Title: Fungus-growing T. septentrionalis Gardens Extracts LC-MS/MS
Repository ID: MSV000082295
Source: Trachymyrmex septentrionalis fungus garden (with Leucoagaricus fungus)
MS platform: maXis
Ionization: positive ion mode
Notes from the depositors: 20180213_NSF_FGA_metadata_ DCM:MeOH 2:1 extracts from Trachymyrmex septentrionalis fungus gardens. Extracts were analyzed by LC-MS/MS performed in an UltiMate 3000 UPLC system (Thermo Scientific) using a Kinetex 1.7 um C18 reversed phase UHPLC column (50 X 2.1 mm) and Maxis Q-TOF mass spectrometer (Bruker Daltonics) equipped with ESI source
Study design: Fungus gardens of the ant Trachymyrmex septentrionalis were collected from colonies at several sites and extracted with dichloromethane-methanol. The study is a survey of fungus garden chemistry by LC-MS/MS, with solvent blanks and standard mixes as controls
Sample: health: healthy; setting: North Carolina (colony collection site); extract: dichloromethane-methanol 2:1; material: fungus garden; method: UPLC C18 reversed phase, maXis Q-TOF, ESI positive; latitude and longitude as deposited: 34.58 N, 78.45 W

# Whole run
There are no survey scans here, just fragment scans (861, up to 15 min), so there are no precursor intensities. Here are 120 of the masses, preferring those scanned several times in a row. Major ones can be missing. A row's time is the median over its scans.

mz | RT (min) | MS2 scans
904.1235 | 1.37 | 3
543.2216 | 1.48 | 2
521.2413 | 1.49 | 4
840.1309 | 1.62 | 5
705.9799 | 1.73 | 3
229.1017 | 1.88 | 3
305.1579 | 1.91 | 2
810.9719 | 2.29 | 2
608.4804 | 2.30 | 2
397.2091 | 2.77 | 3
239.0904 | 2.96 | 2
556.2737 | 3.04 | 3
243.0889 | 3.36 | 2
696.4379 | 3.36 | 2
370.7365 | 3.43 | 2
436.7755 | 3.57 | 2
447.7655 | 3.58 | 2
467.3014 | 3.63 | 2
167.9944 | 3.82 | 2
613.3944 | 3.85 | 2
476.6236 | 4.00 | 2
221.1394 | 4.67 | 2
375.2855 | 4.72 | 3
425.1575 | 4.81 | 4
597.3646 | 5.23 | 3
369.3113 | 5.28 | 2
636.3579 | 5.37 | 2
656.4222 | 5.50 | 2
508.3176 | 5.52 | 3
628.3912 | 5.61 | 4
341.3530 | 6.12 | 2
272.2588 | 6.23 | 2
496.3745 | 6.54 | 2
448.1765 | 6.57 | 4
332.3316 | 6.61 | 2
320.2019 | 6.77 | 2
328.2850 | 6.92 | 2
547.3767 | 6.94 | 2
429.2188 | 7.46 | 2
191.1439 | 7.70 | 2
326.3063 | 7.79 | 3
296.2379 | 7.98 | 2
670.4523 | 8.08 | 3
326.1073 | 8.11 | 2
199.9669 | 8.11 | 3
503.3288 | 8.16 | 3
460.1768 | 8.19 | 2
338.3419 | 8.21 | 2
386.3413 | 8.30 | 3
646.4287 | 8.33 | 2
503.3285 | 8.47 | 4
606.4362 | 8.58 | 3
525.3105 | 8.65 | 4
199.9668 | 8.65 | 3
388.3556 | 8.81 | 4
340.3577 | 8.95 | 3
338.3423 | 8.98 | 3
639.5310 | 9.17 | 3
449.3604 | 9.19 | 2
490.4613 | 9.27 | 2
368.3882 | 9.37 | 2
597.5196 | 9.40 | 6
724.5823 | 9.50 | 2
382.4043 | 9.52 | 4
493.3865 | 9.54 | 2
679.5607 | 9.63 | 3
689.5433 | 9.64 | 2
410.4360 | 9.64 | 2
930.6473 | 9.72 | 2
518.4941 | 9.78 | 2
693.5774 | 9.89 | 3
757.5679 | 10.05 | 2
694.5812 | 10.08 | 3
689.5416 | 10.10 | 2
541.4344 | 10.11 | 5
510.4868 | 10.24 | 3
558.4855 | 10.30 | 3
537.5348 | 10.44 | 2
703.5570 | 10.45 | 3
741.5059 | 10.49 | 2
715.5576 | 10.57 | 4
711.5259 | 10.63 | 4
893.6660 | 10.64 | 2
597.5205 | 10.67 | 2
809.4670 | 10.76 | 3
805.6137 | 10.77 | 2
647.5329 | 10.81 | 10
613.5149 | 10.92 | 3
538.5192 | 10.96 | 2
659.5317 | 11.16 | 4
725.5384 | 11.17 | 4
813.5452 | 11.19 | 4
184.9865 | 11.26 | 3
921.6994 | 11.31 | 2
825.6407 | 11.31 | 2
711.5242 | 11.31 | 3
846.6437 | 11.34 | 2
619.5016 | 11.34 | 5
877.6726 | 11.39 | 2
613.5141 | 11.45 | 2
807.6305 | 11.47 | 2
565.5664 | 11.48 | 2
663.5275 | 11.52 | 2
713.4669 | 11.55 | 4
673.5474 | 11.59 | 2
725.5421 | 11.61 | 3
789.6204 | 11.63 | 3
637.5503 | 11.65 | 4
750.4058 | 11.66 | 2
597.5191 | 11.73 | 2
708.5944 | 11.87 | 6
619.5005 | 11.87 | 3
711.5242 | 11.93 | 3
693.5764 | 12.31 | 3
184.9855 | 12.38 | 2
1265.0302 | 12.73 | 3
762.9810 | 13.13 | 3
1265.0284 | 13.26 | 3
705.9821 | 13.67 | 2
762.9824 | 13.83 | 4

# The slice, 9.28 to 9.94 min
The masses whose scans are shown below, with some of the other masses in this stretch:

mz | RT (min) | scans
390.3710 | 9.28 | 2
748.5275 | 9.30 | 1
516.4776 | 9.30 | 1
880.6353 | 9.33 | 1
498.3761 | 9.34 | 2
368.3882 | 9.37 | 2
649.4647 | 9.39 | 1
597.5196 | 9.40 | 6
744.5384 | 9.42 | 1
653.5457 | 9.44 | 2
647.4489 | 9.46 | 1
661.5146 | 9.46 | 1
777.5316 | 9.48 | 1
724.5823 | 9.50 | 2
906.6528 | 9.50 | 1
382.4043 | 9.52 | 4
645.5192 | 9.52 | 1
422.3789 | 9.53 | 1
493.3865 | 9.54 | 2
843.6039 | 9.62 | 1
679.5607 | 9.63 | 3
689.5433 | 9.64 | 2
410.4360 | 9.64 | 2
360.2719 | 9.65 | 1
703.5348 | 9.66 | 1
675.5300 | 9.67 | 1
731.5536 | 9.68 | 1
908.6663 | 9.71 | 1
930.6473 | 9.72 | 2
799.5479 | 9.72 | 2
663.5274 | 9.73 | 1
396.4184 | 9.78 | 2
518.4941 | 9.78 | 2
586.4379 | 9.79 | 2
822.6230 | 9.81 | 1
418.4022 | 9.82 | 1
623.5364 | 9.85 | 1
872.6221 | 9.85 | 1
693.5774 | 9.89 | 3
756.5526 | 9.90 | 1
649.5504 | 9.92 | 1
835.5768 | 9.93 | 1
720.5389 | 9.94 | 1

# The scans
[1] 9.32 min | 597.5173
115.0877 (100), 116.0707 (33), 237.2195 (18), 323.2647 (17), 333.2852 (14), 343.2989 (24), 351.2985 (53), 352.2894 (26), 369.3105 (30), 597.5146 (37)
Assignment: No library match. No formula scored well. By mass alone: 116.0707 C5H10NO2+, 115.0877 C5H11N2O+.

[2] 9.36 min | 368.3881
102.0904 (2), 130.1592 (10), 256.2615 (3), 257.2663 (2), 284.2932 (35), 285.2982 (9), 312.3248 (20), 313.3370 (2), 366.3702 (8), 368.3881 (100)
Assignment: Best ion formula, uncertain: C24H50NO+. This scan alone may not settle the call. (p = 0.89).
Possible structures for C24H49NO [M+H]+ (probability): 0.11 N-hexyloctadecanamide, CCCCCCCCCCCCCCCCCC(=O)NCCCCCC; 0.03 N-butylicosanamide, CCCCCCCCCCCCCCCCCCCC(=O)NCCCC; 0.86 other
Annotated peaks: 102.0904 = C5H12NO+; 130.1592 = C8H20N+; 284.2932 = C18H38NO+; 312.3248 = C20H42NO+; 368.3881 = C24H50NO+ (precursor)

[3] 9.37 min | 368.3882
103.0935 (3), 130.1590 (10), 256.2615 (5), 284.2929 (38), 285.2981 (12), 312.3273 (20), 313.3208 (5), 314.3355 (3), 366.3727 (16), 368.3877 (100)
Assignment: C24H50NO+; most likely C24H49NO as [M+H]+. No structure assigned. This scan alone may not settle the call. (p = 0.72).
Possible structures for C24H49NO [M+H]+ (probability): 0.25 N-hexyloctadecanamide, CCCCCCCCCCCCCCCCCC(=O)NCCCCCC; 0.03 N-(3,3-dimethylbutyl)octadecanamide, CCCCCCCCCCCCCCCCCC(=O)NCCC(C)(C)C; 0.72 other
Annotated peaks: 130.1590 = C8H20N+; 284.2929 = C18H38NO+; 312.3273 = C20H42NO+; 368.3877 = C24H50NO+ (precursor)

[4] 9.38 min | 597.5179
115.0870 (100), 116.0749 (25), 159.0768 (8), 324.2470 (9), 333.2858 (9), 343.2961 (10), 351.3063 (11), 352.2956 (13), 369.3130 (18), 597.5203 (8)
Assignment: Best ion formula, uncertain: C35H69N2O5+. (p = 0.65). Likely class: Carboxylic acids and derivatives.
Possible structures for C35H68N2O5 [M+H]+ (probability): 0.08 CCCCCCCCCCCCCCCC(=O)OC(CCCCCC)CCCCCCC(=O)NC(CCCN)C(=O)O; 0.07 5-amino-2-(9-decanoyloxyicosanoylamino)pentanoic acid, CCCCCCCCCCCC(CCCCCCCC(=O)NC(CCCN)C(=O)O)OC(=O)CCCCCCCCC; 0.05 NAOrn 14:0/16:0, CCCCCCCCCCCCCC(=O)OC(CCCCCCCC)CCCCCCC(=O)NC(CCCN)C(=O)O; 0.04 5-amino-2-(9-undecanoyloxynonadecanoylamino)pentanoic acid, CCCCCCCCCCC(=O)OC(CCCCCCCCCC)CCCCCCCC(=O)NC(CCCN)C(=O)O; 0.03 CCCCCCCCCCCCC(=O)OC(CCCCCCCC)CCCCCCCC(=O)NC(CCCN)C(=O)O; 0.73 other
Annotated peaks: 115.0870 = C5H11N2O+; 159.0768 = C6H11N2O3+; 343.2961 = C19H39N2O3+; 369.3130 = C21H41N2O3+; 597.5203 = C35H69N2O5+ (precursor)

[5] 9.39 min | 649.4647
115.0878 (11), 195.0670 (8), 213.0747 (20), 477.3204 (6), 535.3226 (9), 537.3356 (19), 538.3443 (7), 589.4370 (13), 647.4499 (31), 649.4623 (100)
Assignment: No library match. No formula scored well. By mass alone: 115.0878 C5H11N2O+.

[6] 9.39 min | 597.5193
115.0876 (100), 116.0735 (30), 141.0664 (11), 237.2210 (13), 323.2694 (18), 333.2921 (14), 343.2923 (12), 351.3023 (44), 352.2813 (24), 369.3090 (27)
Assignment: C35H69N2O5+; most likely C35H68N2O5 as [M+H]+. No structure assigned. (p = 0.94). Likely class: Carboxylic acids and derivatives.
Possible structures for C35H68N2O5 [M+H]+ (probability): 0.16 CCCCCCCCCCCCCC(=O)OC(CCCCCCCCCCCCC)CC(=O)NC(CCCN)C(=O)O (in silico); 0.84 other
Annotated peaks: 115.0876 = C5H11N2O+; 141.0664 = C6H9N2O2+; 237.2210 = C16H29O+; 323.2694 = C19H35N2O2+; 351.3023 = C21H39N2O2+; 369.3090 = C21H41N2O3+

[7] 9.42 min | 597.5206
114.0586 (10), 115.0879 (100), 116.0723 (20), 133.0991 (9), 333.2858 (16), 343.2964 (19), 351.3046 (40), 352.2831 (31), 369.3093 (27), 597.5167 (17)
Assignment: C35H69N2O5+; most likely C35H68N2O5 as [M+H]+. No structure assigned. (p = 0.95). Likely class: Carboxylic acids and derivatives.
Possible structures for C35H68N2O5 [M+H]+ (probability): 0.16 CCCCCCCCCCCCCC(=O)OC(CCCCCCCCCCCCC)CC(=O)NC(CCCN)C(=O)O (in silico); 0.84 other
Annotated peaks: 115.0879 = C5H11N2O+; 343.2964 = C19H39N2O3+; 352.2831 = C21H38NO3+; 369.3093 = C21H41N2O3+; 597.5167 = C35H69N2O5+ (precursor)

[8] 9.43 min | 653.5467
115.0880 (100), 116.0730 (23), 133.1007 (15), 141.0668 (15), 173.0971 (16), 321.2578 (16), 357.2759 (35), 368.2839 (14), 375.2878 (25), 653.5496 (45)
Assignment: Best ion formula, uncertain: C38H73N2O6+. (p = 0.58).
Annotated peaks: 115.0880 = C5H11N2O+; 133.1007 = C10H13+; 141.0668 = C6H9N2O2+; 173.0971 = C12H13O+; 321.2578 = C24H33+; 357.2759 = C19H37N2O4+; 375.2878 = C19H39N2O5+; 653.5496 = C38H73N2O6+ (precursor)

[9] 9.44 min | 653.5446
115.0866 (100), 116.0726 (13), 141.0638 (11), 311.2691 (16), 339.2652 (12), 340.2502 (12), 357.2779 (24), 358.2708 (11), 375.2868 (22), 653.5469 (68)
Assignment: Best ion formula, uncertain: C38H73N2O6+. (p = 0.51).
Annotated peaks: 115.0866 = C5H11N2O+; 311.2691 = C18H35N2O2+; 339.2652 = C19H35N2O3+; 340.2502 = C19H34NO4+; 375.2868 = C19H39N2O5+; 653.5469 = C38H73N2O6+ (precursor)

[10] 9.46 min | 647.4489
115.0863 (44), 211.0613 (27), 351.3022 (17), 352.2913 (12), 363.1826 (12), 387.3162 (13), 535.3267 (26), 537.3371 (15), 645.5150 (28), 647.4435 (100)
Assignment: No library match. No formula scored well. By mass alone: 115.0863 C5H11N2O+.

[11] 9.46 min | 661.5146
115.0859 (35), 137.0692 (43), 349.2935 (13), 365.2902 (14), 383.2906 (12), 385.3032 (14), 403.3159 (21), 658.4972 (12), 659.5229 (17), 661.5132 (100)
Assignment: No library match. No formula scored well. By mass alone: 115.0859 C5H11N2O+.

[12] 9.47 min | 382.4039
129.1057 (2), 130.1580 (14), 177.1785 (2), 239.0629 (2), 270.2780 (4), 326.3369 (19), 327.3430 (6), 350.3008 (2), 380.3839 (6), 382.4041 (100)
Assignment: Best ion formula, uncertain: C25H52NO+. This scan alone may not settle the call.

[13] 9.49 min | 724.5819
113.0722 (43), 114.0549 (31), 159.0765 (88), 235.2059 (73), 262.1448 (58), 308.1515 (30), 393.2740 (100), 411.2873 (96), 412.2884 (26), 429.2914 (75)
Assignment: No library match. No formula scored well. By mass alone: 114.0549 C5H8NO2+, 113.0722 C5H9N2O+.

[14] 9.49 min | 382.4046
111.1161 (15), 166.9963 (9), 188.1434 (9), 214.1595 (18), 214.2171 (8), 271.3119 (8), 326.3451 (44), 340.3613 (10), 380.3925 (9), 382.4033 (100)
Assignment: Best ion formula, uncertain: C25H52NO+.

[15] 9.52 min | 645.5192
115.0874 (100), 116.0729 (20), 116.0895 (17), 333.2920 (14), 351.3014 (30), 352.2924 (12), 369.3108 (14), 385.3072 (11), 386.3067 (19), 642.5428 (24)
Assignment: Best ion formula, uncertain: C39H69N2O5+. (p = 0.58).
Possible structures for C39H68N2O5 [M+H]+ (probability): 0.20 CCC=CCC=CCC=CCC=CCCCCC(=O)OC(CCCCCCCC)CCCCCCC(=O)NC(CCCN)C(=O)O; 0.08 CCC=CCC=CCC=CCC=CCCCCCCC(=O)OC(CCCCCC)CCCCCCC(=O)NC(CCCN)C(=O)O; 0.72 other
Annotated peaks: 115.0874 = C5H11N2O+; 333.2920 = C21H37N2O+; 351.3014 = C21H39N2O2+; 369.3108 = C21H41N2O3+; 385.3072 = C21H41N2O4+; 386.3067 = C25H40NO2+

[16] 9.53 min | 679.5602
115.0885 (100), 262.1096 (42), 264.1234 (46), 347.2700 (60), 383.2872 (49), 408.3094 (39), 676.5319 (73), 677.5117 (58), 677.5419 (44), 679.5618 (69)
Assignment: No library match. No formula scored well.

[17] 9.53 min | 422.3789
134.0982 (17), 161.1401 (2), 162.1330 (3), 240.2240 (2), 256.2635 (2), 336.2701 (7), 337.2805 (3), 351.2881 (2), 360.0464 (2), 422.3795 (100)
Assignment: Best ion formula, uncertain: C30H48N+.

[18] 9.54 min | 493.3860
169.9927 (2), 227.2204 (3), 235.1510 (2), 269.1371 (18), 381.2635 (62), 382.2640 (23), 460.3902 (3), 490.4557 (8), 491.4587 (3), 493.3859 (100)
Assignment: C28H54NaO5+; most likely C28H54O5 as [M+Na]+. No structure assigned. This scan alone may not settle the call. (p = 0.77).
Possible structures for C28H54O5 [M+Na]+ (probability): 0.17 2-ethylhexyl 6-[6-(2-ethylhexoxy)-6-oxohexoxy]hexanoate, CCCCC(CC)COC(=O)CCCCCOCCCCCC(=O)OCC(CC)CCCC; 0.83 other
Annotated peaks: 381.2635 = C20H38NaO5+; 493.3859 = C28H54NaO5+ (precursor)

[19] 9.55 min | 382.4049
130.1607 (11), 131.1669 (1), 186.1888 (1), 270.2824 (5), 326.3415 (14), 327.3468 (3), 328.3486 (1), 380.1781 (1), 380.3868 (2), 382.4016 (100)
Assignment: Best ion formula, uncertain: C25H52NO+. This scan alone may not settle the call.

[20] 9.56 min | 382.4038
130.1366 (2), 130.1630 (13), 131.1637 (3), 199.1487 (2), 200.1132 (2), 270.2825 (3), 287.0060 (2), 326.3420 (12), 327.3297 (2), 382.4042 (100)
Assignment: Best ion formula, uncertain: C25H52NO+. This scan alone may not settle the call.

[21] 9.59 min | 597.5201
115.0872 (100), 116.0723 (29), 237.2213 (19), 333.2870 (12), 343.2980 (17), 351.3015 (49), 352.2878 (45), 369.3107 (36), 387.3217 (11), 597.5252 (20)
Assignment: C35H69N2O5+; most likely C35H68N2O5 as [M+H]+. No structure assigned. (p = 0.96). Likely class: Carboxylic acids and derivatives.
Possible structures for C35H68N2O5 [M+H]+ (probability): 0.16 CCCCCCCCCCCCCC(=O)OC(CCCCCCCCCCCCC)CC(=O)NC(CCCN)C(=O)O (in silico); 0.84 other
Annotated peaks: 115.0872 = C5H11N2O+; 237.2213 = C16H29O+; 343.2980 = C19H39N2O3+; 351.3015 = C21H39N2O2+; 352.2878 = C21H38NO3+; 369.3107 = C21H41N2O3+; 387.3217 = C21H43N2O4+; 597.5252 = C35H69N2O5+ (precursor)

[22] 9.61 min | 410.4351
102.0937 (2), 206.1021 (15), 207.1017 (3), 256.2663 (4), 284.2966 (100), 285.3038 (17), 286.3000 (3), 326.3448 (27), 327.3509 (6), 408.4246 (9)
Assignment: C27H56NO+; most likely C27H55NO as [M+H]+. No structure assigned. (p = 0.96). Likely class: Fatty Acyls.
Possible structures for C27H55NO [M+H]+ (probability): 0.13 N-nonyloctadecanamide, CCCCCCCCCCCCCCCCCC(=O)NCCCCCCCCC; 0.04 N-(7-methyloctyl)octadecanamide, CCCCCCCCCCCCCCCCCC(=O)NCCCCCCC(C)C; 0.83 other
Annotated peaks: 284.2966 = C18H38NO+

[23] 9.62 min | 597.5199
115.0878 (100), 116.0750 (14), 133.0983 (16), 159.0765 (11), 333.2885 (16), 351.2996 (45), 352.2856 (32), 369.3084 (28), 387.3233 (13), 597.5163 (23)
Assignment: C35H69N2O5+; most likely C35H68N2O5 as [M+H]+. No structure assigned. (p = 0.96). Likely class: Carboxylic acids and derivatives.
Possible structures for C35H68N2O5 [M+H]+ (probability): 0.16 CCCCCCCCCCCCCC(=O)OC(CCCCCCCCCCCCC)CC(=O)NC(CCCN)C(=O)O (in silico); 0.84 other
Annotated peaks: 115.0878 = C5H11N2O+; 133.0983 = C5H13N2O2+; 159.0765 = C6H11N2O3+; 351.2996 = C21H39N2O2+; 352.2856 = C21H38NO3+; 387.3233 = C21H43N2O4+; 597.5163 = C35H69N2O5+ (precursor)

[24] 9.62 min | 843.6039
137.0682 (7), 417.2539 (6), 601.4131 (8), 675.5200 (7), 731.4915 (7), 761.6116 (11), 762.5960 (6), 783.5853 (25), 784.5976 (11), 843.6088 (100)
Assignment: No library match. No formula scored well. Losses from the precursor: C2H4O2 to 783.5853.

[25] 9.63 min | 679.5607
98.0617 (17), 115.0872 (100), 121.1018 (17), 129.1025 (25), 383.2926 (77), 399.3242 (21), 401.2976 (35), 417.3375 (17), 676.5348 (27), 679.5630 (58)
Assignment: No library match. No formula scored well. By mass alone: 121.1018 C9H13+, 115.0872 C5H11N2O+.

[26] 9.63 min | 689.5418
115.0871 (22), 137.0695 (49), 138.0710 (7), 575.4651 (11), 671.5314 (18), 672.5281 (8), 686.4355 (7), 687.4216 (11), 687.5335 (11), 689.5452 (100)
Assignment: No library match. No formula scored well. Losses from the precursor: H2O to 671.5314. By mass alone: 115.0871 C5H11N2O+.

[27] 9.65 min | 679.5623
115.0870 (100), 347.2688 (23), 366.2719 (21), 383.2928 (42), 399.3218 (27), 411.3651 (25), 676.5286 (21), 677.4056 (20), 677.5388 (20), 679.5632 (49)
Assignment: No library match. No formula scored well. By mass alone: 115.0870 C5H11N2O+.

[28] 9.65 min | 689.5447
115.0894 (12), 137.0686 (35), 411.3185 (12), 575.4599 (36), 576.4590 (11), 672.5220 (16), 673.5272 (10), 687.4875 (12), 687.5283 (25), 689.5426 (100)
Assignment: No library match. No formula scored well. Losses from the precursor: NH3 to 672.5220.

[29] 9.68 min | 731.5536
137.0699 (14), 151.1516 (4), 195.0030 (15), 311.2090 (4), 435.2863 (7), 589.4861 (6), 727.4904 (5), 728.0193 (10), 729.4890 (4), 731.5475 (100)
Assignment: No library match. No formula scored well.

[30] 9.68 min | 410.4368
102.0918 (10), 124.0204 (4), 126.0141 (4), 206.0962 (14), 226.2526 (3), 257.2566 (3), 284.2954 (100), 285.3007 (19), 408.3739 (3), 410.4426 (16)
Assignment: C27H56NO+; most likely C27H55NO as [M+H]+. No structure assigned. (p = 0.93). Likely class: Fatty Acyls.
Possible structures for C27H55NO [M+H]+ (probability): 0.13 N-nonyloctadecanamide, CCCCCCCCCCCCCCCCCC(=O)NCCCCCCCCC; 0.04 N-(7-methyloctyl)octadecanamide, CCCCCCCCCCCCCCCCCC(=O)NCCCCCCC(C)C; 0.83 other
Annotated peaks: 102.0918 = C5H12NO+; 284.2954 = C18H38NO+

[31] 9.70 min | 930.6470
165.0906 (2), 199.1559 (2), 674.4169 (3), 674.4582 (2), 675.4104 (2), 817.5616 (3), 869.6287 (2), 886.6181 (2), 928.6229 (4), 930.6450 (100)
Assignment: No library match. No formula scored well.

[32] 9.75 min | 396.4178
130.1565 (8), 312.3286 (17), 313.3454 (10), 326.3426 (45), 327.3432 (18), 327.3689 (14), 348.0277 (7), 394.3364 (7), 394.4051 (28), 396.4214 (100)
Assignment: Likely amylamine-C21:0, CCCCCCCCCCCCCCCCCCCCC(=O)NCCCCC or a close isomer (C26H53NO, [M+H]+).

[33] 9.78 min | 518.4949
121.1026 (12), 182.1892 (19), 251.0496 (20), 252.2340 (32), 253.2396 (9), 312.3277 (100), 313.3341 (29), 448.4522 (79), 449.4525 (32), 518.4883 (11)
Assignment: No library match. Formula candidates: C34H64NO2+, score 0.50. By mass alone: 121.1026 C9H13+.

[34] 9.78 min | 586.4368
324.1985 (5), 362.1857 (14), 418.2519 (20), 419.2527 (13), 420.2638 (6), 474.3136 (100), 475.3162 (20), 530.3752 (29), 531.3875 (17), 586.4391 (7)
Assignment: C36H61NO3P+; most likely C36H60NO3P as [M+H]+. No structure assigned. (p = 0.80). Likely class: Benzene and substituted derivatives.
Possible structures for C36H60NO3P [M+H]+ (probability): 0.11 CCCCN(CCCC)P(=O)(Oc1ccc(C(C)(C)C)cc1C(C)(C)C)Oc1ccc(C(C)(C)C)cc1C(C)(C)C (in silico); 0.03 CC(C)(C)c1cc(C(C)(C)C)c(OP(N)(=O)Oc2c(C(C)(C)C)cc(C(C)(C)C)cc2C(C)(C)C)c(C(C)(C)C)c1 (in silico); 0.86 other
Annotated peaks: 362.1857 = C20H29NO3P+; 418.2519 = C24H37NO3P+; 420.2638 = C24H39NO3P+; 474.3136 = C28H45NO3P+; 530.3752 = C32H53NO3P+; 531.3875 = C32H54NO3P+•; 586.4391 = C36H61NO3P+ (precursor)

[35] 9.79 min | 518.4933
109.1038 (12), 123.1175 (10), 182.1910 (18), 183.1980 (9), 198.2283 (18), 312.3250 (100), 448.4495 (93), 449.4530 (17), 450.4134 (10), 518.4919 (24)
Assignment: Best ion formula, uncertain: C34H64NO2+. (p = 0.60).
Annotated peaks: 123.1175 = C9H15+; 182.1910 = C12H24N+; 312.3250 = C20H42NO+; 448.4495 = C30H58NO+

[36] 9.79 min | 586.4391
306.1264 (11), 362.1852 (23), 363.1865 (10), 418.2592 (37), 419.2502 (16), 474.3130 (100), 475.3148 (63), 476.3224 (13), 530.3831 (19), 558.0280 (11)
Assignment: Best ion formula, uncertain: C36H61NO3P+. This scan alone may not settle the call.

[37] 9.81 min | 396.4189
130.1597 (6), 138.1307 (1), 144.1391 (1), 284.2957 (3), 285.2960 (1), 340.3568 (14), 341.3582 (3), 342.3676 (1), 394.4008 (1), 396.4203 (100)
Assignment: C26H54NO+; most likely C26H53NO as [M+H]+. No structure assigned. (p = 0.95). Likely class: Fatty Acyls.
Possible structures for C26H53NO [M+H]+ (probability): 0.24 N,N-dibutyloctadecanamide, CCCCCCCCCCCCCCCCCC(=O)N(CCCC)CCCC; 0.21 N,N-bis(2-methylpropyl)octadecanamide, CCCCCCCCCCCCCCCCCC(=O)N(CC(C)C)CC(C)C; 0.04 N,N-di(butan-2-yl)octadecanamide, CCCCCCCCCCCCCCCCCC(=O)N(C(C)CC)C(C)CC; 0.51 other
Annotated peaks: 130.1597 = C8H20N+; 144.1391 = C8H18NO+; 284.2957 = C18H38NO+; 340.3568 = C22H46NO+; 396.4203 = C26H54NO+ (precursor)

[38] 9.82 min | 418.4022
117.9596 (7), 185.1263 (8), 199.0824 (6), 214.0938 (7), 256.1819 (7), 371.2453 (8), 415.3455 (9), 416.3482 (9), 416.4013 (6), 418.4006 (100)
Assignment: Appears at about the same time as scan 32, and the two masses fit one molecule, C26H53NO, as [M+H]+ there and [M+Na]+ here. That would make the ion C26H53NNaO+.

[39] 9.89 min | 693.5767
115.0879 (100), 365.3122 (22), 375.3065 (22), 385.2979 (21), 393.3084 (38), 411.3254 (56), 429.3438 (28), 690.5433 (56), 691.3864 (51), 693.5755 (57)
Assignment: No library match. No formula scored well. By mass alone: 115.0879 C5H11N2O+.

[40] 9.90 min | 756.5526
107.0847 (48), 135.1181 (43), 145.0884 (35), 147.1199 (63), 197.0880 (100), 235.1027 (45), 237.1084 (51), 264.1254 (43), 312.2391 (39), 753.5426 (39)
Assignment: Best ion formula, uncertain: C42H79NO8P+.

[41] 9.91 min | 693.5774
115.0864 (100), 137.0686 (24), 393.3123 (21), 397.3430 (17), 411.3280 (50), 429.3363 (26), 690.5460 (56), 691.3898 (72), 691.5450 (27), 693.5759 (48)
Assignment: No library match. No formula scored well. By mass alone: 115.0864 C5H11N2O+.

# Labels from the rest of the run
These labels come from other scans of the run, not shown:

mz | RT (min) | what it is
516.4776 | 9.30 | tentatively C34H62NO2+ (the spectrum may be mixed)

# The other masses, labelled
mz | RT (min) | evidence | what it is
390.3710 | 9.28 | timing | probably [M+Na]+ of the molecule that gives 368.3882 (C24H49NO)
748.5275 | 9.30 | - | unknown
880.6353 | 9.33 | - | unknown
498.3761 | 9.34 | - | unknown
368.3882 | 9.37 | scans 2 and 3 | probably C24H49NO [M+H]+
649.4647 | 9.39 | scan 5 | unknown
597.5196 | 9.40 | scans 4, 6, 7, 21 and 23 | probably C35H68N2O5 [M+H]+
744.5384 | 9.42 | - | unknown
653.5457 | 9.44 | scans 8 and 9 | tentatively C38H73N2O6+
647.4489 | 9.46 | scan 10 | unknown
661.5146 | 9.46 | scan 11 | unknown
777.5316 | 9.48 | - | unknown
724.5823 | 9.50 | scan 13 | unknown
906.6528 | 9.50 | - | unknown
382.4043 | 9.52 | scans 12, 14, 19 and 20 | tentatively C25H52NO+
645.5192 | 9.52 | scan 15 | tentatively C39H69N2O5+
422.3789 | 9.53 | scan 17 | tentatively C30H48N+
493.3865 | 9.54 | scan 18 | probably C28H54O5 [M+Na]+
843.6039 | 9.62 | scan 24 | unknown
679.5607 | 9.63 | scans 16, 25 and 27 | unknown
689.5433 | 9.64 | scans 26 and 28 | unknown
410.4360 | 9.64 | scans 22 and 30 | probably C27H55NO [M+H]+
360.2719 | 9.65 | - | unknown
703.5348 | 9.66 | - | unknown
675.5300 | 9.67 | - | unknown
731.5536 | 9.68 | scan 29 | unknown
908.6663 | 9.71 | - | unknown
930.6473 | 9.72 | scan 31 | unknown
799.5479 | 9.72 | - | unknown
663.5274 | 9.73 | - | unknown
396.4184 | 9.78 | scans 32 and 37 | likely amylamine-C21:0 or an isomer, C26H53NO [M+H]+
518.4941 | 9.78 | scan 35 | tentatively C34H64NO2+
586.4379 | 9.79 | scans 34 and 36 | probably C36H60NO3P [M+H]+
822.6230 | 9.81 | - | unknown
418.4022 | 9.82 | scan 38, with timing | probably [M+Na]+ of the molecule that gives 396.4184 (likely amylamine-C21:0 or an isomer)
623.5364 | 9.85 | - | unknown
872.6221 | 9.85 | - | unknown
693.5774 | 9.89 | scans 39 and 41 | unknown
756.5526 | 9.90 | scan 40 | tentatively C42H79NO8P+
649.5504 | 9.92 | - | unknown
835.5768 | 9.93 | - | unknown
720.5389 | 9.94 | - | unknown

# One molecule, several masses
- At 9.37 min, 2 masses probably come from one molecule, C24H49NO: 368.3882 [M+H]+ and 390.3710 [M+Na]+.
- At 9.78 min, 2 masses probably come from one molecule, likely amylamine-C21:0 or an isomer (C26H53NO): 396.4184 [M+H]+ and 418.4022 [M+Na]+.